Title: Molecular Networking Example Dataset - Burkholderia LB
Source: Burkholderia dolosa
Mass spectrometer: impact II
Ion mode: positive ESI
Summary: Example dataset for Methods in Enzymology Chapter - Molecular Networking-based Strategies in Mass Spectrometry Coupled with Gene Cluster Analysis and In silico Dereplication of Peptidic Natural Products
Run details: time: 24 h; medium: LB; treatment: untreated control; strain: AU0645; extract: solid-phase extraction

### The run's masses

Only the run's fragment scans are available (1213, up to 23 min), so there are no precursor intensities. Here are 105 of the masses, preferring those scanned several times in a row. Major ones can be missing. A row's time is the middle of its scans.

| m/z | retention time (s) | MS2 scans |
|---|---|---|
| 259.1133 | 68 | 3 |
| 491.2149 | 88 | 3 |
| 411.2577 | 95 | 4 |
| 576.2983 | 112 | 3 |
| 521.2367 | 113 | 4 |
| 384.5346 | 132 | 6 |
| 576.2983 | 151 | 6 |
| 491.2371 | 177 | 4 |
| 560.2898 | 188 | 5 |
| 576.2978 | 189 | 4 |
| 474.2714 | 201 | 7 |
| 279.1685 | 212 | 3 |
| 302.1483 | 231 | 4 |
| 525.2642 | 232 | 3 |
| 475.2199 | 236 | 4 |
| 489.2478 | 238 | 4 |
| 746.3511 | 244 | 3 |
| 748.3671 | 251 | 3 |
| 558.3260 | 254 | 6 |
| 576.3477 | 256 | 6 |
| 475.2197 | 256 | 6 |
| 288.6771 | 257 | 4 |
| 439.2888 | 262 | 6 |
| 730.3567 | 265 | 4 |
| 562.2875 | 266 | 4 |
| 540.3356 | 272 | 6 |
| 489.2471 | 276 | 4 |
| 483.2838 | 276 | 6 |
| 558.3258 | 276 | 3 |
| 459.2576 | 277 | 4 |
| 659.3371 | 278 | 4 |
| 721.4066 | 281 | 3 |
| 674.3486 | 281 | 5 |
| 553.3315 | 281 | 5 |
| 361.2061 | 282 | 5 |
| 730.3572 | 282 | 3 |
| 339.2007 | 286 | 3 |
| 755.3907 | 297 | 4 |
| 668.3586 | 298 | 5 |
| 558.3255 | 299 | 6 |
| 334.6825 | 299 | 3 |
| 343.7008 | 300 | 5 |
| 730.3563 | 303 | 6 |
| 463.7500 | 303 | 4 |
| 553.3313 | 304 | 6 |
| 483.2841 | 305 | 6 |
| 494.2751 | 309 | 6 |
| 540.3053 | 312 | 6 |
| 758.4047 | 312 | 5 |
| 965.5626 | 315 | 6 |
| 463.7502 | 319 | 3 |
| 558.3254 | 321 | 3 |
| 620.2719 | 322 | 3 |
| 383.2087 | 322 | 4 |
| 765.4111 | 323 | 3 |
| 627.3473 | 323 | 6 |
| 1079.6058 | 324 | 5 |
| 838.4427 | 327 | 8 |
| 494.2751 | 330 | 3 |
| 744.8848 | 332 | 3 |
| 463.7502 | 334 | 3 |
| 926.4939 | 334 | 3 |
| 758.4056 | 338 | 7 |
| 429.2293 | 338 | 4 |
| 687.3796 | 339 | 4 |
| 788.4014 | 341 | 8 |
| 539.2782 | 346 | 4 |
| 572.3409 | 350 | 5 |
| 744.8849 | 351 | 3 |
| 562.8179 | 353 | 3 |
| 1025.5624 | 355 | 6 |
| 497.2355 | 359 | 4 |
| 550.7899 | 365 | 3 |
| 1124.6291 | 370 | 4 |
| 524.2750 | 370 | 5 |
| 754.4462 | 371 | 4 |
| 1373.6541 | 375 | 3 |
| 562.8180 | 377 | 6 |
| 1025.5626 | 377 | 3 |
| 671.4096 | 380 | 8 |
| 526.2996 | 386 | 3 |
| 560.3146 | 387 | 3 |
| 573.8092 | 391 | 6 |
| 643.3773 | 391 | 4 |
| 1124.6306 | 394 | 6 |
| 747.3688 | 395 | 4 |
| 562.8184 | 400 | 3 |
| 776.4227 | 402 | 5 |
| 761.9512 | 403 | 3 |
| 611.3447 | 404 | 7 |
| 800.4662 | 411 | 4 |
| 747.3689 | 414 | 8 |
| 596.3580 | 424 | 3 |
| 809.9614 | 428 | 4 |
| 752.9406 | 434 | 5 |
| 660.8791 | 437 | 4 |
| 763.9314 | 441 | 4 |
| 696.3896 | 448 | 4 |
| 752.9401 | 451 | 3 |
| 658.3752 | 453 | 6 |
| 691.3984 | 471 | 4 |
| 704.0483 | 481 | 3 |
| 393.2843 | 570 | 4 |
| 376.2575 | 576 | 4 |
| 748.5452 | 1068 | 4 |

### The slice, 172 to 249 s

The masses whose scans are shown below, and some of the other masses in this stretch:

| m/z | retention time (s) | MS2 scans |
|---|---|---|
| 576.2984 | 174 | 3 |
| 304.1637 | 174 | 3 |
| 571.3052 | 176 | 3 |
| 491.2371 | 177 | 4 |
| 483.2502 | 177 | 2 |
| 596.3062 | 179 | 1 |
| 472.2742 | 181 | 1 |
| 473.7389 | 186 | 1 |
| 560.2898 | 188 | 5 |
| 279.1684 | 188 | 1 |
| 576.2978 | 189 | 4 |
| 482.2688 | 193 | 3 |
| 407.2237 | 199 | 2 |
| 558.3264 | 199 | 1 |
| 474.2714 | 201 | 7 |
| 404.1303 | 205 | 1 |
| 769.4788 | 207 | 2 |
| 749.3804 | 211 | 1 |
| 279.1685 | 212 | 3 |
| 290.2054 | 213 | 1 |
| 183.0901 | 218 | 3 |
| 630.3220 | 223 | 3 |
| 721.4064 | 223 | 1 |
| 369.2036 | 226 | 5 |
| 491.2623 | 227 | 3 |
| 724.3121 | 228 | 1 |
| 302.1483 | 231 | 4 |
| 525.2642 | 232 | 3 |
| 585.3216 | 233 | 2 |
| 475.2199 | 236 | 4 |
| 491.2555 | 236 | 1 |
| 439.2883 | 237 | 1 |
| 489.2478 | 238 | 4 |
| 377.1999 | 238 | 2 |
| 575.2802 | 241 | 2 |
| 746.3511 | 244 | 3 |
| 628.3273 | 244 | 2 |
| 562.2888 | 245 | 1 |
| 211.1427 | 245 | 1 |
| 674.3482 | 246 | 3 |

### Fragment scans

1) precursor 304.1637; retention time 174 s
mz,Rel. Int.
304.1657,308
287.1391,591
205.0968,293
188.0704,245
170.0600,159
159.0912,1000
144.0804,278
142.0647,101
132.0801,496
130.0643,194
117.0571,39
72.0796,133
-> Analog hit: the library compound | CC(C)(NC(=O)C(N)Cc1c[nH]c2ccccc12)C(=O)O | [M+H]+ | delta +14.0157 | +CH2. Likely C16H21N3O3, observed as [M+H]+. Reads as one more CH2 (methylated form or homolog). The formula is firmer than the structure.
Peaks:
- m/z 304.1657 C16H22N3O3+ (precursor)
- m/z 287.1391 C16H19N2O3+ loss of NH3
- m/z 188.0704 C11H10NO2+
- m/z 170.0600 C11H8NO+
- m/z 159.0912 C10H11N2+
- m/z 144.0804 C10H10N+
- m/z 142.0647 C10H8N+
- m/z 132.0801 C9H10N+
- m/z 130.0643 C9H8N+
- m/z 72.0796 C4H10N+

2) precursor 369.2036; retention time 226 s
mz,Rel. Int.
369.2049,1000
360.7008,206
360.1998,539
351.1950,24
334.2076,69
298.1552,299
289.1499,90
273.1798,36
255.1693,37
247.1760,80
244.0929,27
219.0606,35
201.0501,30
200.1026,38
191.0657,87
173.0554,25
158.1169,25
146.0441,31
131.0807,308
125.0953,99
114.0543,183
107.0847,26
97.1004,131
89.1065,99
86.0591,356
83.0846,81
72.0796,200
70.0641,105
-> By mass alone: 97.1004 C7H13+, 89.1065 C4H13N2+, 86.0591 C4H8NO+, 83.0846 C6H11+, 72.0796 C4H10N+, 70.0641 C4H8N+.

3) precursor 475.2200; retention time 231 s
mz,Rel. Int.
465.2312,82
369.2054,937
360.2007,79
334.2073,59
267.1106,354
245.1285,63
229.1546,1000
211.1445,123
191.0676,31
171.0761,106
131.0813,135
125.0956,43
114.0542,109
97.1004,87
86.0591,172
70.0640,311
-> Ion C20H35N4O7S+, likely [M+H]+ of C20H34N4O7S; structure open.
Peaks:
- m/z 360.2007 C17H30NO7+
- m/z 245.1285 C14H17N2O2+
- m/z 229.1546 C11H21N2O3+
- m/z 211.1445 C11H19N2O2+
- m/z 171.0761 C7H11N2O3+
- m/z 131.0813 C5H11N2O2+
- m/z 125.0956 C8H13O+
- m/z 114.0542 C5H8NO2+
- m/z 97.1004 C7H13+
- m/z 86.0591 C4H8NO+
- m/z 70.0640 C4H8N+

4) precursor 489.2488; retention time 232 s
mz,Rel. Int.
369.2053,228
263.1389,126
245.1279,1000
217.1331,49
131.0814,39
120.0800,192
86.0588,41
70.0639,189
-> Ion formula C28H33N4O4+; adduct and structure open. A better scan would help confirm this.
Peaks:
- m/z 263.1389 C14H19N2O3+
- m/z 245.1279 C14H17N2O2+
- m/z 217.1331 C13H17N2O+
- m/z 120.0800 C8H10N+
- m/z 86.0588 C4H8NO+
- m/z 70.0639 C4H8N+

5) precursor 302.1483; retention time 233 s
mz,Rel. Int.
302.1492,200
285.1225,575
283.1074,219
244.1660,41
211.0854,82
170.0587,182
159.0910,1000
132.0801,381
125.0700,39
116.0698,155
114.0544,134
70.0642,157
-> Likely trp-pro, NC(Cc1c[nH]c2ccccc12)C(=O)N1CCCC1C(=O)O or a close isomer (C16H19N3O3, [M+H]+). Class: Carboxylic acids and derivatives.
Peaks:
- m/z 302.1492 C16H20N3O3+ (precursor)
- m/z 285.1225 C16H17N2O3+ loss of NH3
- m/z 211.0854 C13H11N2O+ loss of C3H9NO2
- m/z 170.0587 C11H8NO+
- m/z 159.0910 C10H11N2+
- m/z 132.0801 C9H10N+
- m/z 116.0698 C5H10NO2+
- m/z 114.0544 C5H8NO2+
- m/z 70.0642 C4H8N+

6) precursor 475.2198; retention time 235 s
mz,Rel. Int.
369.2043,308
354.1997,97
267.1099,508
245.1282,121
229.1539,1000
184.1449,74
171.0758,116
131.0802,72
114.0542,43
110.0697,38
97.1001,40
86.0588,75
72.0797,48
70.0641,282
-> Ion C20H35N4O7S+, likely [M+H]+ of C20H34N4O7S; structure open. A better scan would help confirm this.
Peaks:
- m/z 354.1997 C17H28N3O5+
- m/z 245.1282 C14H17N2O2+
- m/z 229.1539 C11H21N2O3+
- m/z 184.1449 C9H18N3O+
- m/z 171.0758 C7H11N2O3+
- m/z 131.0802 C5H11N2O2+
- m/z 114.0542 C5H8NO2+
- m/z 86.0588 C4H8NO+
- m/z 72.0797 C4H10N+
- m/z 70.0641 C4H8N+

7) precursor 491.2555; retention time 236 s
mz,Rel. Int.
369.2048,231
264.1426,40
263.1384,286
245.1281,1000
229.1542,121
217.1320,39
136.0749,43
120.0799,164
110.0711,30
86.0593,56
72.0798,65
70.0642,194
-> Ion formula C28H33N4O4+; adduct and structure open. What was isolated is the M+2 isotope of that ion.

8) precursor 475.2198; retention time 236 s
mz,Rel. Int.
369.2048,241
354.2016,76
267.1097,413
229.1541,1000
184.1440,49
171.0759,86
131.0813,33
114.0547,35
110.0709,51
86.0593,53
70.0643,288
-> Ion C20H35N4O7S+, likely [M+H]+ of C20H34N4O7S; structure open. A better scan would help confirm this.
Peaks:
- m/z 229.1541 C11H21N2O3+
- m/z 184.1440 C9H18N3O+
- m/z 171.0759 C7H11N2O3+
- m/z 110.0709 C5H8N3+
- m/z 86.0593 C4H8NO+
- m/z 70.0643 C4H8N+

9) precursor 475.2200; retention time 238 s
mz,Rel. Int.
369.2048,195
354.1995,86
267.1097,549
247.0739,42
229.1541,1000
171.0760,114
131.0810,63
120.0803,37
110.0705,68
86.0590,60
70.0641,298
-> Ion C20H35N4O7S+, likely [M+H]+ of C20H34N4O7S; structure open. A better scan would help confirm this.
Peaks:
- m/z 354.1995 C17H28N3O5+
- m/z 229.1541 C11H21N2O3+
- m/z 171.0760 C7H11N2O3+
- m/z 131.0810 C5H11N2O2+
- m/z 110.0705 C5H8N3+
- m/z 86.0590 C4H8NO+
- m/z 70.0641 C4H8N+

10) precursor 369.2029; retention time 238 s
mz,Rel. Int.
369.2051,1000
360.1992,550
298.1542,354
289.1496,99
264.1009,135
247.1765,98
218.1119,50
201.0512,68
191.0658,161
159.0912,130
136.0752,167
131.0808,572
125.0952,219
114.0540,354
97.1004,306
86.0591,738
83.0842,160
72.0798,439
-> By mass alone: 97.1004 C7H13+, 86.0591 C4H8NO+, 83.0842 C6H11+, 72.0798 C4H10N+.

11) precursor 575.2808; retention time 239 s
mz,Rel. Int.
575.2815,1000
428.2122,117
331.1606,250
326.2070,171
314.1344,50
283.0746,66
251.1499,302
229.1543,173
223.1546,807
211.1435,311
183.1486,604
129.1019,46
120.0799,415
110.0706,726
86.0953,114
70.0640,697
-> Likely NC(=O)CCC(NC(=O)C1CCCN1C(=O)C1CCCN1C(=O)C(N)Cc1ccccc1)C(=O)NC(CO)C(=O)O or a close isomer (C27H38N6O8, [M+H]+). Class: Polypeptides.
Peaks:
- m/z 575.2815 C27H39N6O8+ (precursor)
- m/z 428.2122 C18H30N5O7+
- m/z 331.1606 C13H23N4O6+
- m/z 326.2070 C16H28N3O4+
- m/z 314.1344 C13H20N3O6+
- m/z 229.1543 C11H21N2O3+
- m/z 211.1435 C11H19N2O2+
- m/z 183.1486 C10H19N2O+
- m/z 129.1019 C6H13N2O+
- m/z 120.0799 C8H10N+
- m/z 110.0706 C5H8N3+
- m/z 86.0953 C5H12N+
- m/z 70.0640 C4H8N+

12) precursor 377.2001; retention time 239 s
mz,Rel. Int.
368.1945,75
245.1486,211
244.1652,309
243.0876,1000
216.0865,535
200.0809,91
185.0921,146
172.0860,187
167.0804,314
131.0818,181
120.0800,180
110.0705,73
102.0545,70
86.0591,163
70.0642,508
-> By mass alone: 102.0545 C4H8NO2+, 86.0591 C4H8NO+, 70.0642 C4H8N+.

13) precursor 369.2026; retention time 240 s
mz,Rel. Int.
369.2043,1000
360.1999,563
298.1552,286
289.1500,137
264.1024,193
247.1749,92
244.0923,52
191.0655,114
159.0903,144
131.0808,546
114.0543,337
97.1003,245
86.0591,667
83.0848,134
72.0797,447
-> By mass alone: 97.1003 C7H13+, 86.0591 C4H8NO+, 83.0848 C6H11+, 72.0797 C4H10N+.

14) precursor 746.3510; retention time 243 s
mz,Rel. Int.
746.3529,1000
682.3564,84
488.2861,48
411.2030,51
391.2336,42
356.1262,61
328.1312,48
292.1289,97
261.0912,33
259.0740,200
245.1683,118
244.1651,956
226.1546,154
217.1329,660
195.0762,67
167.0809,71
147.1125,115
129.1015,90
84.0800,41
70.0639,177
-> Ion C35H52N7O9S+, likely [M+H]+ of C35H51N7O9S; structure open. Class: Polypeptides.
Chance of each structure for C35H51N7O9S [M+H]+:
- CS(=O)CCC(NC(=O)C1CCC(=O)N1)C(=O)N1CCCC1C(=O)NC(Cc1ccccc1)C(=O)N1CCCC1C(=O)NC(CCCCN)C(=O)O (in silico): 0.20
- none of these: 0.80
Peaks:
- m/z 746.3529 C35H52N7O9S+ (precursor)
- m/z 244.1651 C11H22N3O3+
- m/z 226.1546 C11H20N3O2+
- m/z 217.1329 C13H17N2O+
- m/z 195.0762 C9H11N2O3+
- m/z 167.0809 C8H11N2O2+
- m/z 147.1125 C6H15N2O2+
- m/z 129.1015 C6H13N2O+
- m/z 84.0800 C5H10N+
- m/z 70.0639 C4H8N+

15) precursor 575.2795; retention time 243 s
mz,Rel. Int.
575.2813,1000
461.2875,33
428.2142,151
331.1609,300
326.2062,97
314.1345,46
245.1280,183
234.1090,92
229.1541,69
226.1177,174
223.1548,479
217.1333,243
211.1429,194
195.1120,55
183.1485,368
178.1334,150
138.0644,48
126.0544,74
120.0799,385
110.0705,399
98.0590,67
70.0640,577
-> Likely NC(=O)CCC(NC(=O)C1CCCN1C(=O)C1CCCN1C(=O)C(N)Cc1ccccc1)C(=O)NC(CO)C(=O)O or a close isomer (C27H38N6O8, [M+H]+). Class: Polypeptides.
Peaks:
- m/z 575.2813 C27H39N6O8+ (precursor)
- m/z 461.2875 C23H37N6O4+
- m/z 331.1609 C13H23N4O6+
- m/z 326.2062 C16H28N3O4+
- m/z 314.1345 C13H20N3O6+
- m/z 245.1280 C14H17N2O2+
- m/z 234.1090 C8H16N3O5+
- m/z 229.1541 C11H21N2O3+
- m/z 226.1177 C10H16N3O3+
- m/z 217.1333 C13H17N2O+
- m/z 211.1429 C11H19N2O2+
- m/z 195.1120 C10H15N2O2+
- m/z 183.1485 C10H19N2O+
- m/z 178.1334 C10H16N3+
- m/z 126.0544 C6H8NO2+
- m/z 120.0799 C8H10N+
- m/z 110.0705 C5H8N3+
- m/z 98.0590 C5H8NO+
- m/z 70.0640 C4H8N+

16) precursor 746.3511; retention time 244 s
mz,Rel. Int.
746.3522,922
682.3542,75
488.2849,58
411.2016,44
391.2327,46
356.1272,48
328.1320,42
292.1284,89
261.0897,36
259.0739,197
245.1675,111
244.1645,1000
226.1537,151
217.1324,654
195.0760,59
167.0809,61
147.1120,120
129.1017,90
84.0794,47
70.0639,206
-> Ion C35H52N7O9S+, likely [M+H]+ of C35H51N7O9S; structure open. Class: Polypeptides.
Chance of each structure for C35H51N7O9S [M+H]+:
- CS(=O)CCC(NC(=O)C1CCC(=O)N1)C(=O)N1CCCC1C(=O)NC(Cc1ccccc1)C(=O)N1CCCC1C(=O)NC(CCCCN)C(=O)O (in silico): 0.20
- none of these: 0.80
Peaks:
- m/z 746.3522 C35H52N7O9S+ (precursor)
- m/z 244.1645 C11H22N3O3+
- m/z 226.1537 C11H20N3O2+
- m/z 217.1324 C13H17N2O+
- m/z 195.0760 C9H11N2O3+
- m/z 167.0809 C8H11N2O2+
- m/z 147.1120 C6H15N2O2+
- m/z 129.1017 C6H13N2O+
- m/z 84.0794 C5H10N+
- m/z 70.0639 C4H8N+

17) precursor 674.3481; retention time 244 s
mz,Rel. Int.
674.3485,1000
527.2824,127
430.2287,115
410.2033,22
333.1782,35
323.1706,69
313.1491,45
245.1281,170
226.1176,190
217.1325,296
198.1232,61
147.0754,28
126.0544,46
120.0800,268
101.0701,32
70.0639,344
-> Likely CC(C)C(NC(=O)C(CO)NC(=O)C(CCC(N)=O)NC(=O)C1CCCN1C(=O)C1CCCN1C(=O)C(N)Cc1ccccc1)C(=O)O or a close isomer (C32H47N7O9, [M+H]+). Class: Polypeptides.
Peaks:
- m/z 674.3485 C32H48N7O9+ (precursor)
- m/z 245.1281 C14H17N2O2+
- m/z 226.1176 C10H16N3O3+
- m/z 217.1325 C13H17N2O+
- m/z 198.1232 C9H16N3O2+
- m/z 147.0754 C5H11N2O3+
- m/z 126.0544 C6H8NO2+
- m/z 120.0800 C8H10N+
- m/z 101.0701 C4H9N2O+
- m/z 70.0639 C4H8N+

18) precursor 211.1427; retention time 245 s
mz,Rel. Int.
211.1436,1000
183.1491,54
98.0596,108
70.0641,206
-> Likely Cyclo(proline-leucine), CC(C)CC1NC(=O)C2CCCN2C1=O or a close isomer (C11H18N2O2, [M+H]+). Class: Carboxylic acids and derivatives.
Peaks:
- m/z 211.1436 C11H19N2O2+ (precursor)
- m/z 183.1491 C10H19N2O+ loss of CO
- m/z 98.0596 C5H8NO+
- m/z 70.0641 C4H8N+

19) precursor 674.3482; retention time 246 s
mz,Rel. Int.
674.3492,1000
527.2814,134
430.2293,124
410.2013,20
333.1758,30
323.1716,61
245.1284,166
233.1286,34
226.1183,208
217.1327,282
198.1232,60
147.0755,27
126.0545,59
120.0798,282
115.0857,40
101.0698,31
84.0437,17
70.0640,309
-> [M+H]+ of C32H47N7O9; a weak lead is CC(C)C(NC(=O)C(CO)NC(=O)C(CCC(N)=O)NC(=O)C1CCCN1C(=O)C1CCCN1C(=O)C(N)Cc1ccccc1)C(=O)O or something close to it. Class: Polypeptides.
Peaks:
- m/z 674.3492 C32H48N7O9+ (precursor)
- m/z 333.1758 C13H25N4O6+
- m/z 245.1284 C14H17N2O2+
- m/z 233.1286 C13H17N2O2+
- m/z 226.1183 C10H16N3O3+
- m/z 217.1327 C13H17N2O+
- m/z 198.1232 C9H16N3O2+
- m/z 147.0755 C5H11N2O3+
- m/z 126.0545 C6H8NO2+
- m/z 120.0798 C8H10N+
- m/z 115.0857 C5H11N2O+
- m/z 101.0698 C4H9N2O+
- m/z 84.0437 C4H6NO+
- m/z 70.0640 C4H8N+

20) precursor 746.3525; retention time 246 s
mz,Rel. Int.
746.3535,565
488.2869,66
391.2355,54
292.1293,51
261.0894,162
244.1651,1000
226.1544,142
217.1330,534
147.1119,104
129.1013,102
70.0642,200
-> Ion C35H52N7O9S+, likely [M+H]+ of C35H51N7O9S; structure open. Class: Polypeptides.
Chance of each structure for C35H51N7O9S [M+H]+:
- CS(=O)CCC(NC(=O)C1CCC(=O)N1)C(=O)N1CCCC1C(=O)NC(Cc1ccccc1)C(=O)N1CCCC1C(=O)NC(CCCCN)C(=O)O (in silico): 0.20
- none of these: 0.80
Peaks:
- m/z 746.3535 C35H52N7O9S+ (precursor)
- m/z 244.1651 C11H22N3O3+
- m/z 226.1544 C11H20N3O2+
- m/z 217.1330 C13H17N2O+
- m/z 147.1119 C6H15N2O2+
- m/z 129.1013 C6H13N2O+
- m/z 70.0642 C4H8N+

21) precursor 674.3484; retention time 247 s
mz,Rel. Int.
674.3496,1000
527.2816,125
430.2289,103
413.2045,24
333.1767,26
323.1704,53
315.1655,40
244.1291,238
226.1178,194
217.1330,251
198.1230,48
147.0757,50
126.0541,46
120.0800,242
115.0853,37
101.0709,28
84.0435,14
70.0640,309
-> [M+H]+ of C32H47N7O9; a weak lead is CC(C)C(NC(=O)C(CO)NC(=O)C(CCC(N)=O)NC(=O)C1CCCN1C(=O)C1CCCN1C(=O)C(N)Cc1ccccc1)C(=O)O or something close to it. Class: Polypeptides.
Peaks:
- m/z 674.3496 C32H48N7O9+ (precursor)
- m/z 226.1178 C10H16N3O3+
- m/z 217.1330 C13H17N2O+
- m/z 198.1230 C9H16N3O2+
- m/z 147.0757 C5H11N2O3+
- m/z 126.0541 C6H8NO2+
- m/z 120.0800 C8H10N+
- m/z 115.0853 C5H11N2O+
- m/z 101.0709 C4H9N2O+
- m/z 84.0435 C4H6NO+
- m/z 70.0640 C4H8N+

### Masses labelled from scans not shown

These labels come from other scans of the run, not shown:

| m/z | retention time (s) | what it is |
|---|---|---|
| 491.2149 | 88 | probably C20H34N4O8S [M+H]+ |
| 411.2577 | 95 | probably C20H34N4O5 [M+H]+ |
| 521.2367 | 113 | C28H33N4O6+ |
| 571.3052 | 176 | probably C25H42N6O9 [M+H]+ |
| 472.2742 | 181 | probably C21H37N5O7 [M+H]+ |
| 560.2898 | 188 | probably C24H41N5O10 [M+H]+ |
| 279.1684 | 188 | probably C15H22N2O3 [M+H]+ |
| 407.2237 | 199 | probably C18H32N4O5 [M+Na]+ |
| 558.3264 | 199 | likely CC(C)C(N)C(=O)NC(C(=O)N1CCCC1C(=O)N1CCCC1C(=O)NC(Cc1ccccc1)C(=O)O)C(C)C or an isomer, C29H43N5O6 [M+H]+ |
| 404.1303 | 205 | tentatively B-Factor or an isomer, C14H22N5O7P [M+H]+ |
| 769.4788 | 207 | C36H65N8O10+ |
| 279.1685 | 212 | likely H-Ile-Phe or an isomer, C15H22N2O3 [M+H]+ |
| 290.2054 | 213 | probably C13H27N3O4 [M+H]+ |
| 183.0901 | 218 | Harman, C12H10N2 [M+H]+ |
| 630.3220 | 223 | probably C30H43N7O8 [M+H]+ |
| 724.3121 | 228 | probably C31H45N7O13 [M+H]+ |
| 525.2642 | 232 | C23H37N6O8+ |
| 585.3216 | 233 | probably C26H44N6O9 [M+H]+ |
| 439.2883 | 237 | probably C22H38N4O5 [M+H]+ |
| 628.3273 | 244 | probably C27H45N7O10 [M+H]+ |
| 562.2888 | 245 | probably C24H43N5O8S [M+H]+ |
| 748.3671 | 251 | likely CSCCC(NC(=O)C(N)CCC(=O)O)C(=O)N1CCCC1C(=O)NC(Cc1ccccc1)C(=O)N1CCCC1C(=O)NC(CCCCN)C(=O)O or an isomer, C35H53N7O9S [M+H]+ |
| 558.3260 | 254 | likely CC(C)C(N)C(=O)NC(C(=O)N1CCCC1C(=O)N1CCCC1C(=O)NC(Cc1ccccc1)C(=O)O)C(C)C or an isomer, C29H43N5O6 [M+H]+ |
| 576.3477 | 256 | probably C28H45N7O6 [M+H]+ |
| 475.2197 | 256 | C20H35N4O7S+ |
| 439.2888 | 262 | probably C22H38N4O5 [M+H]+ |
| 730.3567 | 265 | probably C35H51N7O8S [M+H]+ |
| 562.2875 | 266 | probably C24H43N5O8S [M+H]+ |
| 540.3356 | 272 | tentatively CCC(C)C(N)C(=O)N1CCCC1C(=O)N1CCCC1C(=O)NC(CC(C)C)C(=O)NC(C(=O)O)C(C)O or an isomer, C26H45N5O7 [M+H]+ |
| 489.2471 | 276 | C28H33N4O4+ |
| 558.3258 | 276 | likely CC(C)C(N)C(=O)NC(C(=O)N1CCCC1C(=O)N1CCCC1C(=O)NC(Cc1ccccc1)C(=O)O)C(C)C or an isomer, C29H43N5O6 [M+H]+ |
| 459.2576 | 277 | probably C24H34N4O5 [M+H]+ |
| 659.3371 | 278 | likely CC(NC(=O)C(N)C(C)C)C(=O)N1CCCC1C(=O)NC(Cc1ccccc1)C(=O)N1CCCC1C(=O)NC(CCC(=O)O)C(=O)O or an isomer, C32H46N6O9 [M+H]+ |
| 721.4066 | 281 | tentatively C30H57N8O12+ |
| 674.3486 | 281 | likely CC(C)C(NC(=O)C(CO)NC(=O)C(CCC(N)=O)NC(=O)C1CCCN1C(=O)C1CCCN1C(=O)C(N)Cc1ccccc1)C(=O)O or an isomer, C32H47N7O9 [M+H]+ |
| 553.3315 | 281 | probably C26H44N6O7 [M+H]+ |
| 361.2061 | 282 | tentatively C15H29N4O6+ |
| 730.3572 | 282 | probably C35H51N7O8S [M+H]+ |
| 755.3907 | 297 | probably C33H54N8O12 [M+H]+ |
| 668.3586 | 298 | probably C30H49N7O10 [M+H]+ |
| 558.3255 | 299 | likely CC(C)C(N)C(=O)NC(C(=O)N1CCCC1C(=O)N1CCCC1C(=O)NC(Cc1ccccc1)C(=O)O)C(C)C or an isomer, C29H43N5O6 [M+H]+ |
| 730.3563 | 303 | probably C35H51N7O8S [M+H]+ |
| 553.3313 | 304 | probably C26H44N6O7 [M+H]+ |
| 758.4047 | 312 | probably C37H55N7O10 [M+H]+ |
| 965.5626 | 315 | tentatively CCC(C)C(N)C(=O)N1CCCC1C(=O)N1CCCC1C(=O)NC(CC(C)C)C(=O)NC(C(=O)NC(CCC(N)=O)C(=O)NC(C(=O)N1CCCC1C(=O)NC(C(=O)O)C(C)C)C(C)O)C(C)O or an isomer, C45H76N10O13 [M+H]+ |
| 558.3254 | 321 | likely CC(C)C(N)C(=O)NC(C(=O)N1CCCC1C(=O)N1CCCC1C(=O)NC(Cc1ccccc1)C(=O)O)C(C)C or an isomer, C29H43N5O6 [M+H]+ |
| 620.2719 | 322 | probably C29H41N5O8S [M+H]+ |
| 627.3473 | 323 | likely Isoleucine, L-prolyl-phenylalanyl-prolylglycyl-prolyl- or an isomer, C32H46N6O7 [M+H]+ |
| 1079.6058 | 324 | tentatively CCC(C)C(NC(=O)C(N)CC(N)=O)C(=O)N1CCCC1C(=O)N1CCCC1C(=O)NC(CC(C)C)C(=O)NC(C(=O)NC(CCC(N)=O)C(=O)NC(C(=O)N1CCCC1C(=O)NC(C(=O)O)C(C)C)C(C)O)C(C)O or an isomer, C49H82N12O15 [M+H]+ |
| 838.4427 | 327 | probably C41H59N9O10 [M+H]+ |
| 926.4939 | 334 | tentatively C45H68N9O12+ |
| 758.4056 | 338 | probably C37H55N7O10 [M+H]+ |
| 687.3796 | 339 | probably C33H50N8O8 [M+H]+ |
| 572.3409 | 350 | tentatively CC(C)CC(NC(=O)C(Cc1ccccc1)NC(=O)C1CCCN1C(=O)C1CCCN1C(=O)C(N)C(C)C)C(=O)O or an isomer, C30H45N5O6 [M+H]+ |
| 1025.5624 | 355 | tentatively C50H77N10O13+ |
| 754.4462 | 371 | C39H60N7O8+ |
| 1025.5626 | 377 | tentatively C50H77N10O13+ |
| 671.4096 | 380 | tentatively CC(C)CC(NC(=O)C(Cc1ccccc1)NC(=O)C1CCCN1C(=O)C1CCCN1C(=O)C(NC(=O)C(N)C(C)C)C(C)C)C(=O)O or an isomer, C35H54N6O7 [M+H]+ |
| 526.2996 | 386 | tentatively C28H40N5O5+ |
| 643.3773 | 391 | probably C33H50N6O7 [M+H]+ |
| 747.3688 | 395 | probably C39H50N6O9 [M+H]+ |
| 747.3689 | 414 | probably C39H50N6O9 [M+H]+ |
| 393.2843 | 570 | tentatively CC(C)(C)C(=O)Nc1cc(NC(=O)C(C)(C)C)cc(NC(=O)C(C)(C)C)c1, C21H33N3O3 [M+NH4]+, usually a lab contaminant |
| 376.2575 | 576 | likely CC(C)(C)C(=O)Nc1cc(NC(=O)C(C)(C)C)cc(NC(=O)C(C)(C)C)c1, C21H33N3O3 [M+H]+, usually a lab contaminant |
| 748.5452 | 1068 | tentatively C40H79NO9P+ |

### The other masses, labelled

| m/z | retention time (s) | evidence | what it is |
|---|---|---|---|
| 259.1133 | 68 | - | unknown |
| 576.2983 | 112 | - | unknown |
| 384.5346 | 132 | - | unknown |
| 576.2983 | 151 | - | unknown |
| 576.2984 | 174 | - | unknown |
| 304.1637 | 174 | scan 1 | probably C16H21N3O3 [M+H]+ |
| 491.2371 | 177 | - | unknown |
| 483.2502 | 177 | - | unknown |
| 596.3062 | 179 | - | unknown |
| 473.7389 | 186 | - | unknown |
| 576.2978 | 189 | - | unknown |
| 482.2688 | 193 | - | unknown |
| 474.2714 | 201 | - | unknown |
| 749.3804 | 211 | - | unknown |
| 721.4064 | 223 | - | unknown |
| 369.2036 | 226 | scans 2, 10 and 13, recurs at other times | unknown (perhaps background, or a peak's tail) |
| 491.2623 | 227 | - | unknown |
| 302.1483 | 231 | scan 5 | likely trp-pro or an isomer, C16H19N3O3 [M+H]+ |
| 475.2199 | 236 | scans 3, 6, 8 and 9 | probably C20H34N4O7S [M+H]+ |
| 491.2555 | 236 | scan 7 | perhaps an isotope peak of C28H33N4O4+ |
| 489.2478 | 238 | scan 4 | probably C28H33N4O4+ |
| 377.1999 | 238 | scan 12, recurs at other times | unknown (perhaps background, or a peak's tail) |
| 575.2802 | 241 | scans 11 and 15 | likely NC(=O)CCC(NC(=O)C1CCCN1C(=O)C1CCCN1C(=O)C(N)Cc1ccccc1)C(=O)NC(CO)C(=O)O or an isomer, C27H38N6O8 [M+H]+ |
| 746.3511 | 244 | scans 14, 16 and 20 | probably C35H51N7O9S [M+H]+ |
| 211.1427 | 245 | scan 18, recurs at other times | likely Cyclo(proline-leucine) or an isomer, C11H18N2O2 [M+H]+ (perhaps background, or a peak's tail) |
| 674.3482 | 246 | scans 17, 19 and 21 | likely CC(C)C(NC(=O)C(CO)NC(=O)C(CCC(N)=O)NC(=O)C1CCCN1C(=O)C1CCCN1C(=O)C(N)Cc1ccccc1)C(=O)O or an isomer, C32H47N7O9 [M+H]+ |
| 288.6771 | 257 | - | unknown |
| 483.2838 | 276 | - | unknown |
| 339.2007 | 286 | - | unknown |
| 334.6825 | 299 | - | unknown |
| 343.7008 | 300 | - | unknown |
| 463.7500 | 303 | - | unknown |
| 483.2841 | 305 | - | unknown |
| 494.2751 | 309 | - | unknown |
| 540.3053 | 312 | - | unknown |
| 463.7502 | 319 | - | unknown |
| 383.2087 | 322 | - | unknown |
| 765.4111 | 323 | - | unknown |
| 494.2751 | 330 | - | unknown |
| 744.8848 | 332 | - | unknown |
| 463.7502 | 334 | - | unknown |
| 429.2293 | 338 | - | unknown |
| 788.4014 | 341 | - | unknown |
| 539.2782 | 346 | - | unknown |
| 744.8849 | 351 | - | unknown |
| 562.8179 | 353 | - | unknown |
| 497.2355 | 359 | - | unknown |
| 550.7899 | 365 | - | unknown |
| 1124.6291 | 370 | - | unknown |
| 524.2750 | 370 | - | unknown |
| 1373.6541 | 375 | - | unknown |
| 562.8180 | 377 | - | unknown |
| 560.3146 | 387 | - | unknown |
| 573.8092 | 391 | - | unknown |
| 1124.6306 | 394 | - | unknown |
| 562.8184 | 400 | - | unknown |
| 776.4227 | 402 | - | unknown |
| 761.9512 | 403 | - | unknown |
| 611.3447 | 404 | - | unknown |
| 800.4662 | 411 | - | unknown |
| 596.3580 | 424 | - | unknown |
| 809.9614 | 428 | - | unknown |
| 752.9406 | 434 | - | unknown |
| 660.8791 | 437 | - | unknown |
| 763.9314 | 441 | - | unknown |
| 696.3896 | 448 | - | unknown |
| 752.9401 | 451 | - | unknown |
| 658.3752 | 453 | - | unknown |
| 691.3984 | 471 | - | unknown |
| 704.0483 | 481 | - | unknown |